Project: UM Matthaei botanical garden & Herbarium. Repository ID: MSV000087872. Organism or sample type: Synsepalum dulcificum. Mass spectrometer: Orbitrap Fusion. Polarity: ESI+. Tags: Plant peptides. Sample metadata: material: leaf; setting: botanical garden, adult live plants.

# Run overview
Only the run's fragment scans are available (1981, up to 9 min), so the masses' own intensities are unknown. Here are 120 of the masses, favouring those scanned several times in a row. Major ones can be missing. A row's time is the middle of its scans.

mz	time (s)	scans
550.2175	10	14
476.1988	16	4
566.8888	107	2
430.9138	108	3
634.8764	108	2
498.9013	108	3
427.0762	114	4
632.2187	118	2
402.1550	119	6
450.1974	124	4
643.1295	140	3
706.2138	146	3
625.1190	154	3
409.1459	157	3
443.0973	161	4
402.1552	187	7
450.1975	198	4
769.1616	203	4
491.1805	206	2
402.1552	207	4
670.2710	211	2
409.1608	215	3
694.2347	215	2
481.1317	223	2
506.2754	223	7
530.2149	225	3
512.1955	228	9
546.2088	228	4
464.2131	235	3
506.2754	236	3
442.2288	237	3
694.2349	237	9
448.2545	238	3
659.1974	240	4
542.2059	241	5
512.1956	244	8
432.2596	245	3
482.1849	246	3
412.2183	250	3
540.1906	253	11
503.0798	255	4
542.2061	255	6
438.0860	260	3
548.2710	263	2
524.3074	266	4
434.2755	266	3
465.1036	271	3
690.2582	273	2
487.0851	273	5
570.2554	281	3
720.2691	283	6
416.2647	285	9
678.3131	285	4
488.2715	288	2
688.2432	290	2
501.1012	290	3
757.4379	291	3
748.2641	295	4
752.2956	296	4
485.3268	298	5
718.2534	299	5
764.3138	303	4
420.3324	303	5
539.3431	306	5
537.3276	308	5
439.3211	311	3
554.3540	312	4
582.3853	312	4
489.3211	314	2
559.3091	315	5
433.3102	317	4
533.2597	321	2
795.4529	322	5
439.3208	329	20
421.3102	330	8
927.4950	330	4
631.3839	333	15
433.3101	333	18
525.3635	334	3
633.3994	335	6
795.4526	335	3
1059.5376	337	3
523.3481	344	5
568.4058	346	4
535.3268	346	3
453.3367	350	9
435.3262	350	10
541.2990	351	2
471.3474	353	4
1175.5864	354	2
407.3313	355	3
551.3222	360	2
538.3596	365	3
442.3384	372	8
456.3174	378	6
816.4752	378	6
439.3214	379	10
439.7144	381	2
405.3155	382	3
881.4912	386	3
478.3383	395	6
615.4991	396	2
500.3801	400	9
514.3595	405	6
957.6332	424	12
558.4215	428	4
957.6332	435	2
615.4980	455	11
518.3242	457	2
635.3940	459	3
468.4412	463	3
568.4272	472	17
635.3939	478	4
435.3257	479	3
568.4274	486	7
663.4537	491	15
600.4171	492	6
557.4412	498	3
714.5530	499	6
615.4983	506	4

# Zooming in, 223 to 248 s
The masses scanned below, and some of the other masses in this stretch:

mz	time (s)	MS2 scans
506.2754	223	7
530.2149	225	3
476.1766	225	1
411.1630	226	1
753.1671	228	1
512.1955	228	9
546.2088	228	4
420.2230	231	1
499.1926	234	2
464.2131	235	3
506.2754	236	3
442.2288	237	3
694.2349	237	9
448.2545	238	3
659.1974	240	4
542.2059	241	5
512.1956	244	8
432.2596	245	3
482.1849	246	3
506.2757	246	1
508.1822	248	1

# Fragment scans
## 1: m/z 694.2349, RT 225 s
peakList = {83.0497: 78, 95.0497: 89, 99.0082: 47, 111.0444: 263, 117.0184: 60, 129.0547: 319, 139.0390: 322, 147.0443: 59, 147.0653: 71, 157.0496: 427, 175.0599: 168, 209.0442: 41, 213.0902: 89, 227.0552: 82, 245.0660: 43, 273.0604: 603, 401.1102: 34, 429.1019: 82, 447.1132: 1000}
Likely formula C32H36O16 ([M+NH4]+, ion C32H40NO16+). Confidence 0.93.
Peak formulas, by exact mass:
  m/z 83.0497 C5H7O+
  m/z 95.0497 C6H7O+
  m/z 99.0082 C4H3O3+
  m/z 111.0444 C6H7O2+
  m/z 117.0184 C4H5O4+
  m/z 129.0547 C6H9O3+
  m/z 139.0390 C7H7O3+
  m/z 147.0443 C9H7O2+
  m/z 147.0653 C6H11O4+
  m/z 157.0496 C7H9O4+
  m/z 175.0599 C7H11O5+
  m/z 209.0442 C10H9O5+
  m/z 227.0552 C10H11O6+
  m/z 245.0660 C10H13O7+
  m/z 273.0604 C11H13O8+
  m/z 429.1019 C18H21O12+
  m/z 447.1132 C18H23O13+

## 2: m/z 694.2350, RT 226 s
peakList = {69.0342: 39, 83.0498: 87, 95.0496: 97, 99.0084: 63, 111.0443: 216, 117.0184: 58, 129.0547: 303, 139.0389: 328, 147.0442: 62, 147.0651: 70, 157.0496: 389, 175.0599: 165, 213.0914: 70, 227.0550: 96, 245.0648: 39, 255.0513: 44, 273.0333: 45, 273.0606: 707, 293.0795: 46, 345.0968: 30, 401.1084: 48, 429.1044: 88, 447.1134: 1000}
Likely formula C32H36O16 ([M+NH4]+, ion C32H40NO16+). Confidence 0.93.
Peak formulas, by exact mass:
  m/z 83.0498 C5H7O+
  m/z 95.0496 C6H7O+
  m/z 99.0084 C4H3O3+
  m/z 111.0443 C6H7O2+
  m/z 117.0184 C4H5O4+
  m/z 129.0547 C6H9O3+
  m/z 139.0389 C7H7O3+
  m/z 147.0442 C9H7O2+
  m/z 147.0651 C6H11O4+
  m/z 157.0496 C7H9O4+
  m/z 175.0599 C7H11O5+
  m/z 213.0914 C14H13O2+
  m/z 227.0550 C10H11O6+
  m/z 273.0606 C11H13O8+
  m/z 401.1084 C17H21O11+
  m/z 429.1044 C18H21O12+
  m/z 447.1134 C18H23O13+

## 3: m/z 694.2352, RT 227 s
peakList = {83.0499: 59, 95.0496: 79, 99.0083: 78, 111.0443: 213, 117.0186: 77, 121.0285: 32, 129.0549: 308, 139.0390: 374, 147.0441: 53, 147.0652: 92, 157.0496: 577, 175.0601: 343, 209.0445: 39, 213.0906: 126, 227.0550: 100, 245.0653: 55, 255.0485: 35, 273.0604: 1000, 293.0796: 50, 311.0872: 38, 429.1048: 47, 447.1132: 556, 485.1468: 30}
Likely formula C32H36O16 ([M+NH4]+, ion C32H40NO16+). Confidence 0.92.
Peak formulas, by exact mass:
  m/z 83.0499 C5H7O+
  m/z 95.0496 C6H7O+
  m/z 99.0083 C4H3O3+
  m/z 111.0443 C6H7O2+
  m/z 117.0186 C4H5O4+
  m/z 129.0549 C6H9O3+
  m/z 139.0390 C7H7O3+
  m/z 147.0441 C9H7O2+
  m/z 147.0652 C6H11O4+
  m/z 157.0496 C7H9O4+
  m/z 175.0601 C7H11O5+
  m/z 213.0906 C14H13O2+
  m/z 227.0550 C10H11O6+
  m/z 245.0653 C10H13O7+
  m/z 273.0604 C11H13O8+
  m/z 447.1132 C18H23O13+

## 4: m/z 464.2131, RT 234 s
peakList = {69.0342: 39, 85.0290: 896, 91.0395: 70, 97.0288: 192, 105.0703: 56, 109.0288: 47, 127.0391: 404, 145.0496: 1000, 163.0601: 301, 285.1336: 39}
Likely formula C20H30O11 ([M+NH4]+, ion C20H34NO11+). Confidence 1.00.
Peak formulas, by exact mass:
  m/z 85.0290 C4H5O2+
  m/z 91.0395 C3H7O3+
  m/z 97.0288 C5H5O2+
  m/z 105.0703 C8H9+
  m/z 109.0288 C6H5O2+
  m/z 127.0391 C6H7O3+
  m/z 145.0496 C6H9O4+
  m/z 163.0601 C6H11O5+
Candidates for C20H30O11 [M+NH4]+, with the chance of each:
  OCC1OC(OCC2OC(OCCc3ccccc3)C(O)C(O)C2O)C(O)C(O)C1O, p=13%
  Phenethyl sophoroside, OCC1OC(OC2C(OCCc3ccccc3)OC(CO)C(O)C2O)C(O)C(O)C1O, p=7%
  not listed, p=80%

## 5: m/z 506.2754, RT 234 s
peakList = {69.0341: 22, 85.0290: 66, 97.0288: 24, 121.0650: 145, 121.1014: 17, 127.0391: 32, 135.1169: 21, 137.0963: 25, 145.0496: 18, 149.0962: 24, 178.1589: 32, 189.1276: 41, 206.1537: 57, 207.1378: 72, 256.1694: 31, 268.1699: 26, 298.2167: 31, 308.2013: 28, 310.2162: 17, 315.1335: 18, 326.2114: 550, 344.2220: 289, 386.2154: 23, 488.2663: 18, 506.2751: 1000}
Ion formula C27H40NO8+; adduct and structure open. Confidence 0.98. Class: Organooxygen compounds.
Peak formulas, by exact mass:
  m/z 85.0290 C4H5O2+
  m/z 97.0288 C5H5O2+
  m/z 121.0650 C8H9O+
  m/z 127.0391 C6H7O3+
  m/z 137.0963 C9H13O+
  m/z 149.0962 C10H13O+
  m/z 178.1589 C12H20N+
  m/z 189.1276 C13H17O+
  m/z 206.1537 C13H20NO+
  m/z 207.1378 C13H19O2+
  m/z 256.1694 C17H22NO+
  m/z 268.1699 C18H22NO+
  m/z 298.2167 C20H28NO+
  m/z 308.2013 C21H26NO+
  m/z 326.2114 C21H28NO2+
  m/z 344.2220 C21H30NO3+
  m/z 506.2751 C27H40NO8+ (precursor)

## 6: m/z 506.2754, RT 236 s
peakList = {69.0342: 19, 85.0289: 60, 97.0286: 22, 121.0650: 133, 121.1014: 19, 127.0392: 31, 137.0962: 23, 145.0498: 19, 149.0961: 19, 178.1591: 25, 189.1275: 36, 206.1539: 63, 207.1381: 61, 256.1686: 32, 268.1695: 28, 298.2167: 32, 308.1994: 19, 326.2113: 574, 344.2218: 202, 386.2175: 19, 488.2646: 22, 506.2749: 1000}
Ion formula C27H40NO8+; adduct and structure open. Confidence 0.98.
Peak formulas, by exact mass:
  m/z 85.0289 C4H5O2+
  m/z 121.0650 C8H9O+
  m/z 127.0392 C6H7O3+
  m/z 178.1591 C12H20N+
  m/z 189.1275 C13H17O+
  m/z 206.1539 C13H20NO+
  m/z 207.1381 C13H19O2+
  m/z 268.1695 C18H22NO+
  m/z 298.2167 C20H28NO+
  m/z 326.2113 C21H28NO2+
  m/z 344.2218 C21H30NO3+
  m/z 506.2749 C27H40NO8+ (precursor)

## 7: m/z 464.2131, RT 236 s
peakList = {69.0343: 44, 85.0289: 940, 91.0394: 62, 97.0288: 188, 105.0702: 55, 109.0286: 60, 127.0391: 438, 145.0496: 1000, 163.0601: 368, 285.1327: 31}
Likely formula C20H30O11 ([M+NH4]+, ion C20H34NO11+). Confidence 1.00. Class: Organooxygen compounds.
Peak formulas, by exact mass:
  m/z 69.0343 C4H5O+
  m/z 85.0289 C4H5O2+
  m/z 91.0394 C3H7O3+
  m/z 97.0288 C5H5O2+
  m/z 105.0702 C8H9+
  m/z 109.0286 C6H5O2+
  m/z 127.0391 C6H7O3+
  m/z 145.0496 C6H9O4+
  m/z 163.0601 C6H11O5+
Candidates for C20H30O11 [M+NH4]+, with the chance of each:
  OCC1OC(OCC2OC(OCCc3ccccc3)C(O)C(O)C2O)C(O)C(O)C1O, p=13%
  Phenethyl sophoroside, OCC1OC(OC2C(OCCc3ccccc3)OC(CO)C(O)C2O)C(O)C(O)C1O, p=7%
  not listed, p=80%

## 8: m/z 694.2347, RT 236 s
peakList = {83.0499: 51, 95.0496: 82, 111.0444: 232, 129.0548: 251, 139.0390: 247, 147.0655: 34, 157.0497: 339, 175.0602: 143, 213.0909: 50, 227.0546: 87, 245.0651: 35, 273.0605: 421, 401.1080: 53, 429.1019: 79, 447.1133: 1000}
Likely formula C32H36O16 ([M+NH4]+, ion C32H40NO16+). Confidence 0.93.
Peak formulas, by exact mass:
  m/z 83.0499 C5H7O+
  m/z 95.0496 C6H7O+
  m/z 111.0444 C6H7O2+
  m/z 129.0548 C6H9O3+
  m/z 139.0390 C7H7O3+
  m/z 157.0497 C7H9O4+
  m/z 175.0602 C7H11O5+
  m/z 213.0909 C14H13O2+
  m/z 227.0546 C10H11O6+
  m/z 273.0605 C11H13O8+
  m/z 401.1080 C17H21O11+
  m/z 429.1019 C18H21O12+
  m/z 447.1133 C18H23O13+

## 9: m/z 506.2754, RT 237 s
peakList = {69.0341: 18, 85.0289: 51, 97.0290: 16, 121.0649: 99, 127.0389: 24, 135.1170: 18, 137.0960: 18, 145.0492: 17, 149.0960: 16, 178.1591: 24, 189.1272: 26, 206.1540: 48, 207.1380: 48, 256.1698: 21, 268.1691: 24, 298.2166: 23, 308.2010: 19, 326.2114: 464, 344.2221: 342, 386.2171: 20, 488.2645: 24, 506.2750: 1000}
Ion formula C27H40NO8+; adduct and structure open. Confidence 0.98. Class: Organooxygen compounds.
Peak formulas, by exact mass:
  m/z 85.0289 C4H5O2+
  m/z 121.0649 C8H9O+
  m/z 127.0389 C6H7O3+
  m/z 178.1591 C12H20N+
  m/z 189.1272 C13H17O+
  m/z 206.1540 C13H20NO+
  m/z 207.1380 C13H19O2+
  m/z 256.1698 C17H22NO+
  m/z 268.1691 C18H22NO+
  m/z 298.2166 C20H28NO+
  m/z 308.2010 C21H26NO+
  m/z 326.2114 C21H28NO2+
  m/z 344.2221 C21H30NO3+
  m/z 386.2171 C19H32NO7+
  m/z 488.2645 C27H38NO7+
  m/z 506.2750 C27H40NO8+ (precursor)

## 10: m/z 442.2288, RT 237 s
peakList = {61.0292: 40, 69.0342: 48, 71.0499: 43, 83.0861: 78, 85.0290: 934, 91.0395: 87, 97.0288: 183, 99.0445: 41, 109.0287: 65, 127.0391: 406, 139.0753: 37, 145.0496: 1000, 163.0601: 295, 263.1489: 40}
Likely formula C18H32O11 ([M+NH4]+, ion C18H36NO11+). Confidence 0.99. Class: Fatty Acyls.
Peak formulas, by exact mass:
  m/z 61.0292 C2H5O2+
  m/z 69.0342 C4H5O+
  m/z 71.0499 C4H7O+
  m/z 83.0861 C6H11+
  m/z 85.0290 C4H5O2+
  m/z 91.0395 C3H7O3+
  m/z 97.0288 C5H5O2+
  m/z 99.0445 C5H7O2+
  m/z 109.0287 C6H5O2+
  m/z 127.0391 C6H7O3+
  m/z 145.0496 C6H9O4+
  m/z 163.0601 C6H11O5+
  m/z 263.1489 C12H23O6+

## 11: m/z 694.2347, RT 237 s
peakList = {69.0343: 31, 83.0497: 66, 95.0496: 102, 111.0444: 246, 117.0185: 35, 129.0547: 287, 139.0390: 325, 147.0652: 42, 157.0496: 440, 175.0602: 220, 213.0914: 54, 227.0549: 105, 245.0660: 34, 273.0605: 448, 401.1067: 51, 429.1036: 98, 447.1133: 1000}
Likely formula C32H36O16 ([M+NH4]+, ion C32H40NO16+). Confidence 0.93.
Peak formulas, by exact mass:
  m/z 83.0497 C5H7O+
  m/z 95.0496 C6H7O+
  m/z 111.0444 C6H7O2+
  m/z 129.0547 C6H9O3+
  m/z 139.0390 C7H7O3+
  m/z 147.0652 C6H11O4+
  m/z 157.0496 C7H9O4+
  m/z 175.0602 C7H11O5+
  m/z 213.0914 C14H13O2+
  m/z 227.0549 C10H11O6+
  m/z 273.0605 C11H13O8+
  m/z 429.1036 C18H21O12+
  m/z 447.1133 C18H23O13+

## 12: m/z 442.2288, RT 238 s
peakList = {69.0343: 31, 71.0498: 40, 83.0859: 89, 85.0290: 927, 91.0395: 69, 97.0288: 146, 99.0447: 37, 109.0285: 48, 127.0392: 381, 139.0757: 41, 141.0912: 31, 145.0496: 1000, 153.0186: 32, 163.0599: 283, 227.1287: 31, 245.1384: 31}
Likely formula C18H32O11 ([M+NH4]+, ion C18H36NO11+). Confidence 0.99. Class: Fatty Acyls.
Peak formulas, by exact mass:
  m/z 83.0859 C6H11+
  m/z 85.0290 C4H5O2+
  m/z 91.0395 C3H7O3+
  m/z 97.0288 C5H5O2+
  m/z 109.0285 C6H5O2+
  m/z 127.0392 C6H7O3+
  m/z 139.0757 C8H11O2+
  m/z 145.0496 C6H9O4+
  m/z 163.0599 C6H11O5+

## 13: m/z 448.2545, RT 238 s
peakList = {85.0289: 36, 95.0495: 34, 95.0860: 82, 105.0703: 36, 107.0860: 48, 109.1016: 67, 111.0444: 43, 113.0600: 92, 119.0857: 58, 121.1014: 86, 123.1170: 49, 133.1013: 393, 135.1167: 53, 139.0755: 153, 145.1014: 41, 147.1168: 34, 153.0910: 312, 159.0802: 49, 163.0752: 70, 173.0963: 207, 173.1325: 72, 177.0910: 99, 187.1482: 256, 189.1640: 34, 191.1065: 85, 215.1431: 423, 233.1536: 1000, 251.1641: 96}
Likely formula C21H34O9 ([M+NH4]+, ion C21H38NO9+). Confidence 0.99.
Peak formulas, by exact mass:
  m/z 95.0860 C7H11+
  m/z 107.0860 C8H11+
  m/z 109.1016 C8H13+
  m/z 111.0444 C6H7O2+
  m/z 113.0600 C6H9O2+
  m/z 119.0857 C9H11+
  m/z 121.1014 C9H13+
  m/z 123.1170 C9H15+
  m/z 133.1013 C10H13+
  m/z 135.1167 C10H15+
  m/z 139.0755 C8H11O2+
  m/z 145.1014 C11H13+
  m/z 153.0910 C9H13O2+
  m/z 159.0802 C11H11O+
  m/z 163.0752 C10H11O2+
  m/z 173.0963 C12H13O+
  m/z 173.1325 C13H17+
  m/z 177.0910 C11H13O2+
  m/z 187.1482 C14H19+
  m/z 191.1065 C12H15O2+
  m/z 215.1431 C15H19O+
  m/z 233.1536 C15H21O2+
  m/z 251.1641 C15H23O3+

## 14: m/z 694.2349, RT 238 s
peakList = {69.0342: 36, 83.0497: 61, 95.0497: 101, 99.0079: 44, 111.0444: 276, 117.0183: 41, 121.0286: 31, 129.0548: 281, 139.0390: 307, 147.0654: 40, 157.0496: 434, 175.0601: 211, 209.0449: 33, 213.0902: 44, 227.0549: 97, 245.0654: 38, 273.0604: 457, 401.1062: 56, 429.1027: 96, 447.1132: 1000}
Likely formula C32H36O16 ([M+NH4]+, ion C32H40NO16+). Confidence 0.93.
Peak formulas, by exact mass:
  m/z 83.0497 C5H7O+
  m/z 95.0497 C6H7O+
  m/z 99.0079 C4H3O3+
  m/z 111.0444 C6H7O2+
  m/z 117.0183 C4H5O4+
  m/z 129.0548 C6H9O3+
  m/z 139.0390 C7H7O3+
  m/z 157.0496 C7H9O4+
  m/z 175.0601 C7H11O5+
  m/z 227.0549 C10H11O6+
  m/z 273.0604 C11H13O8+
  m/z 429.1027 C18H21O12+
  m/z 447.1132 C18H23O13+

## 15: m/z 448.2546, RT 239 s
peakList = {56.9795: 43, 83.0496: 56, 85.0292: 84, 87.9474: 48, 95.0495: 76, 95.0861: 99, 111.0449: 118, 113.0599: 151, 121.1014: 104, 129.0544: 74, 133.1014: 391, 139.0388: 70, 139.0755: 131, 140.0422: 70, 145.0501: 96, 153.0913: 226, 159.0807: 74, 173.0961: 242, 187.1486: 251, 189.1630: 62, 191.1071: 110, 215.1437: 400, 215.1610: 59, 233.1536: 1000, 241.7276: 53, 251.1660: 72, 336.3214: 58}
Likely formula C21H34O9 ([M+NH4]+, ion C21H38NO9+). Confidence 0.95.
Peak formulas, by exact mass:
  m/z 83.0496 C5H7O+
  m/z 85.0292 C4H5O2+
  m/z 95.0495 C6H7O+
  m/z 95.0861 C7H11+
  m/z 111.0449 C6H7O2+
  m/z 113.0599 C6H9O2+
  m/z 121.1014 C9H13+
  m/z 129.0544 C6H9O3+
  m/z 133.1014 C10H13+
  m/z 139.0388 C7H7O3+
  m/z 139.0755 C8H11O2+
  m/z 145.0501 C6H9O4+
  m/z 153.0913 C9H13O2+
  m/z 159.0807 C11H11O+
  m/z 173.0961 C12H13O+
  m/z 187.1486 C14H19+
  m/z 189.1630 C14H21+
  m/z 191.1071 C12H15O2+
  m/z 215.1437 C15H19O+
  m/z 233.1536 C15H21O2+

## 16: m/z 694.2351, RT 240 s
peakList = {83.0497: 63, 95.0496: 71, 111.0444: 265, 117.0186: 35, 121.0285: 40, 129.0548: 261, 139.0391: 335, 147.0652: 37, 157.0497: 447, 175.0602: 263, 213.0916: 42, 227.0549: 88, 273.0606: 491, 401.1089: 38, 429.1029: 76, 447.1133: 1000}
Likely formula C32H36O16 ([M+NH4]+, ion C32H40NO16+). Confidence 0.93.
Peak formulas, by exact mass:
  m/z 83.0497 C5H7O+
  m/z 95.0496 C6H7O+
  m/z 111.0444 C6H7O2+
  m/z 129.0548 C6H9O3+
  m/z 139.0391 C7H7O3+
  m/z 157.0497 C7H9O4+
  m/z 175.0602 C7H11O5+
  m/z 213.0916 C14H13O2+
  m/z 227.0549 C10H11O6+
  m/z 273.0606 C11H13O8+
  m/z 429.1029 C18H21O12+
  m/z 447.1133 C18H23O13+

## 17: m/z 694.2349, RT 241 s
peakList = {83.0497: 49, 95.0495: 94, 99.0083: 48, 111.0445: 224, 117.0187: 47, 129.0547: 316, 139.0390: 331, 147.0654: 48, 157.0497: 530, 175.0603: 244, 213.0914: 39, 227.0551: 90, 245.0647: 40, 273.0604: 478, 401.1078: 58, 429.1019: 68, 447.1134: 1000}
Likely formula C32H36O16 ([M+NH4]+, ion C32H40NO16+). Confidence 0.93.
Peak formulas, by exact mass:
  m/z 83.0497 C5H7O+
  m/z 95.0495 C6H7O+
  m/z 99.0083 C4H3O3+
  m/z 111.0445 C6H7O2+
  m/z 117.0187 C4H5O4+
  m/z 129.0547 C6H9O3+
  m/z 139.0390 C7H7O3+
  m/z 147.0654 C6H11O4+
  m/z 157.0497 C7H9O4+
  m/z 175.0603 C7H11O5+
  m/z 227.0551 C10H11O6+
  m/z 273.0604 C11H13O8+
  m/z 401.1078 C17H21O11+
  m/z 429.1019 C18H21O12+
  m/z 447.1134 C18H23O13+

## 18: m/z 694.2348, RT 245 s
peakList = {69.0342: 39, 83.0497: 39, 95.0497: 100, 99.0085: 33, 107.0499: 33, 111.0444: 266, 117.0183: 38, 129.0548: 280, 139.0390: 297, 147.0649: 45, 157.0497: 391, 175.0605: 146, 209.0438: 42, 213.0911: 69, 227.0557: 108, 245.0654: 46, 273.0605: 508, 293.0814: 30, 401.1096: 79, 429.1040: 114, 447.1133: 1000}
Likely formula C32H36O16 ([M+NH4]+, ion C32H40NO16+). Confidence 0.93.
Peak formulas, by exact mass:
  m/z 95.0497 C6H7O+
  m/z 111.0444 C6H7O2+
  m/z 129.0548 C6H9O3+
  m/z 139.0390 C7H7O3+
  m/z 147.0649 C6H11O4+
  m/z 157.0497 C7H9O4+
  m/z 175.0605 C7H11O5+
  m/z 209.0438 C10H9O5+
  m/z 213.0911 C14H13O2+
  m/z 227.0557 C10H11O6+
  m/z 245.0654 C10H13O7+
  m/z 273.0605 C11H13O8+
  m/z 401.1096 C17H21O11+
  m/z 429.1040 C18H21O12+
  m/z 447.1133 C18H23O13+

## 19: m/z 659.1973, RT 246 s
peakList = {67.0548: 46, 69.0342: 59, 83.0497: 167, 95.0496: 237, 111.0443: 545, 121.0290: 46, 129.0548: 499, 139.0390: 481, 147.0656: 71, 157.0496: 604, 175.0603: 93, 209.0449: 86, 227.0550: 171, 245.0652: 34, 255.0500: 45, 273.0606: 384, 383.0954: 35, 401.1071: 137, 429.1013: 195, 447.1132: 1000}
This mass peaks at the same time as that of scan 1, and the two masses fit one molecule, C32H36O16, as [M+NH4]+ there and [M+H-H2O]+ here. Without that clue: Candidate ion formulas, none certain: C32H35O15+ 0.89. Top candidate: [M+H]+ of C32H34O15. Under C32H35O15+: peaks explained: 447.1132 C18H23O13+, 401.1071 C17H21O11+, 273.0606 C11H13O8+, 255.0500 C11H11O7+, 227.0550 C10H11O6+, 209.0449 C10H9O5+, 175.0603 C7H11O5+, 157.0496 C7H9O4+, 147.0656 C6H11O4+, 139.0390 C7H7O3+, 129.0548 C6H9O3+, 121.0290 C7H5O2+, 111.0443 C6H7O2+, 95.0496 C6H7O+, 83.0497 C5H7O+, 69.0342 C4H5O+, 67.0548 C5H7+. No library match.

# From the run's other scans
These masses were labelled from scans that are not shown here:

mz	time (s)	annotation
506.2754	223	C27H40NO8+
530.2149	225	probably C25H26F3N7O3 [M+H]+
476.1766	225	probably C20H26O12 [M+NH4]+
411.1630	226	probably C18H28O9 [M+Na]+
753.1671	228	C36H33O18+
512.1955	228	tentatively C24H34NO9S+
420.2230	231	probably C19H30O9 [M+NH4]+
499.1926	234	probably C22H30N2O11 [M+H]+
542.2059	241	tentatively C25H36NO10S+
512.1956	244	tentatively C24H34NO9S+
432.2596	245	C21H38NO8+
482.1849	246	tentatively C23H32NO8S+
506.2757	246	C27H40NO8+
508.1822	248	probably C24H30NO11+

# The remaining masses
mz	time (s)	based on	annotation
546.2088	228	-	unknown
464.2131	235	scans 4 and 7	probably C20H30O11 [M+NH4]+
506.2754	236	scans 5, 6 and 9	C27H40NO8+
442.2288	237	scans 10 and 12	probably C18H32O11 [M+NH4]+
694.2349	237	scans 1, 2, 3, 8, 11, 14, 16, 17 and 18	probably C32H36O16 [M+NH4]+
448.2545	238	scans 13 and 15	probably C21H34O9 [M+NH4]+
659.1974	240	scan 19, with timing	probably [M+H-H2O]+ of the molecule that gives 694.2349 (C32H36O16)

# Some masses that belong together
- At 237 s, 2 masses probably come from one molecule, C32H36O16: 694.2349 [M+NH4]+ and 659.1974 [M+H-H2O]+.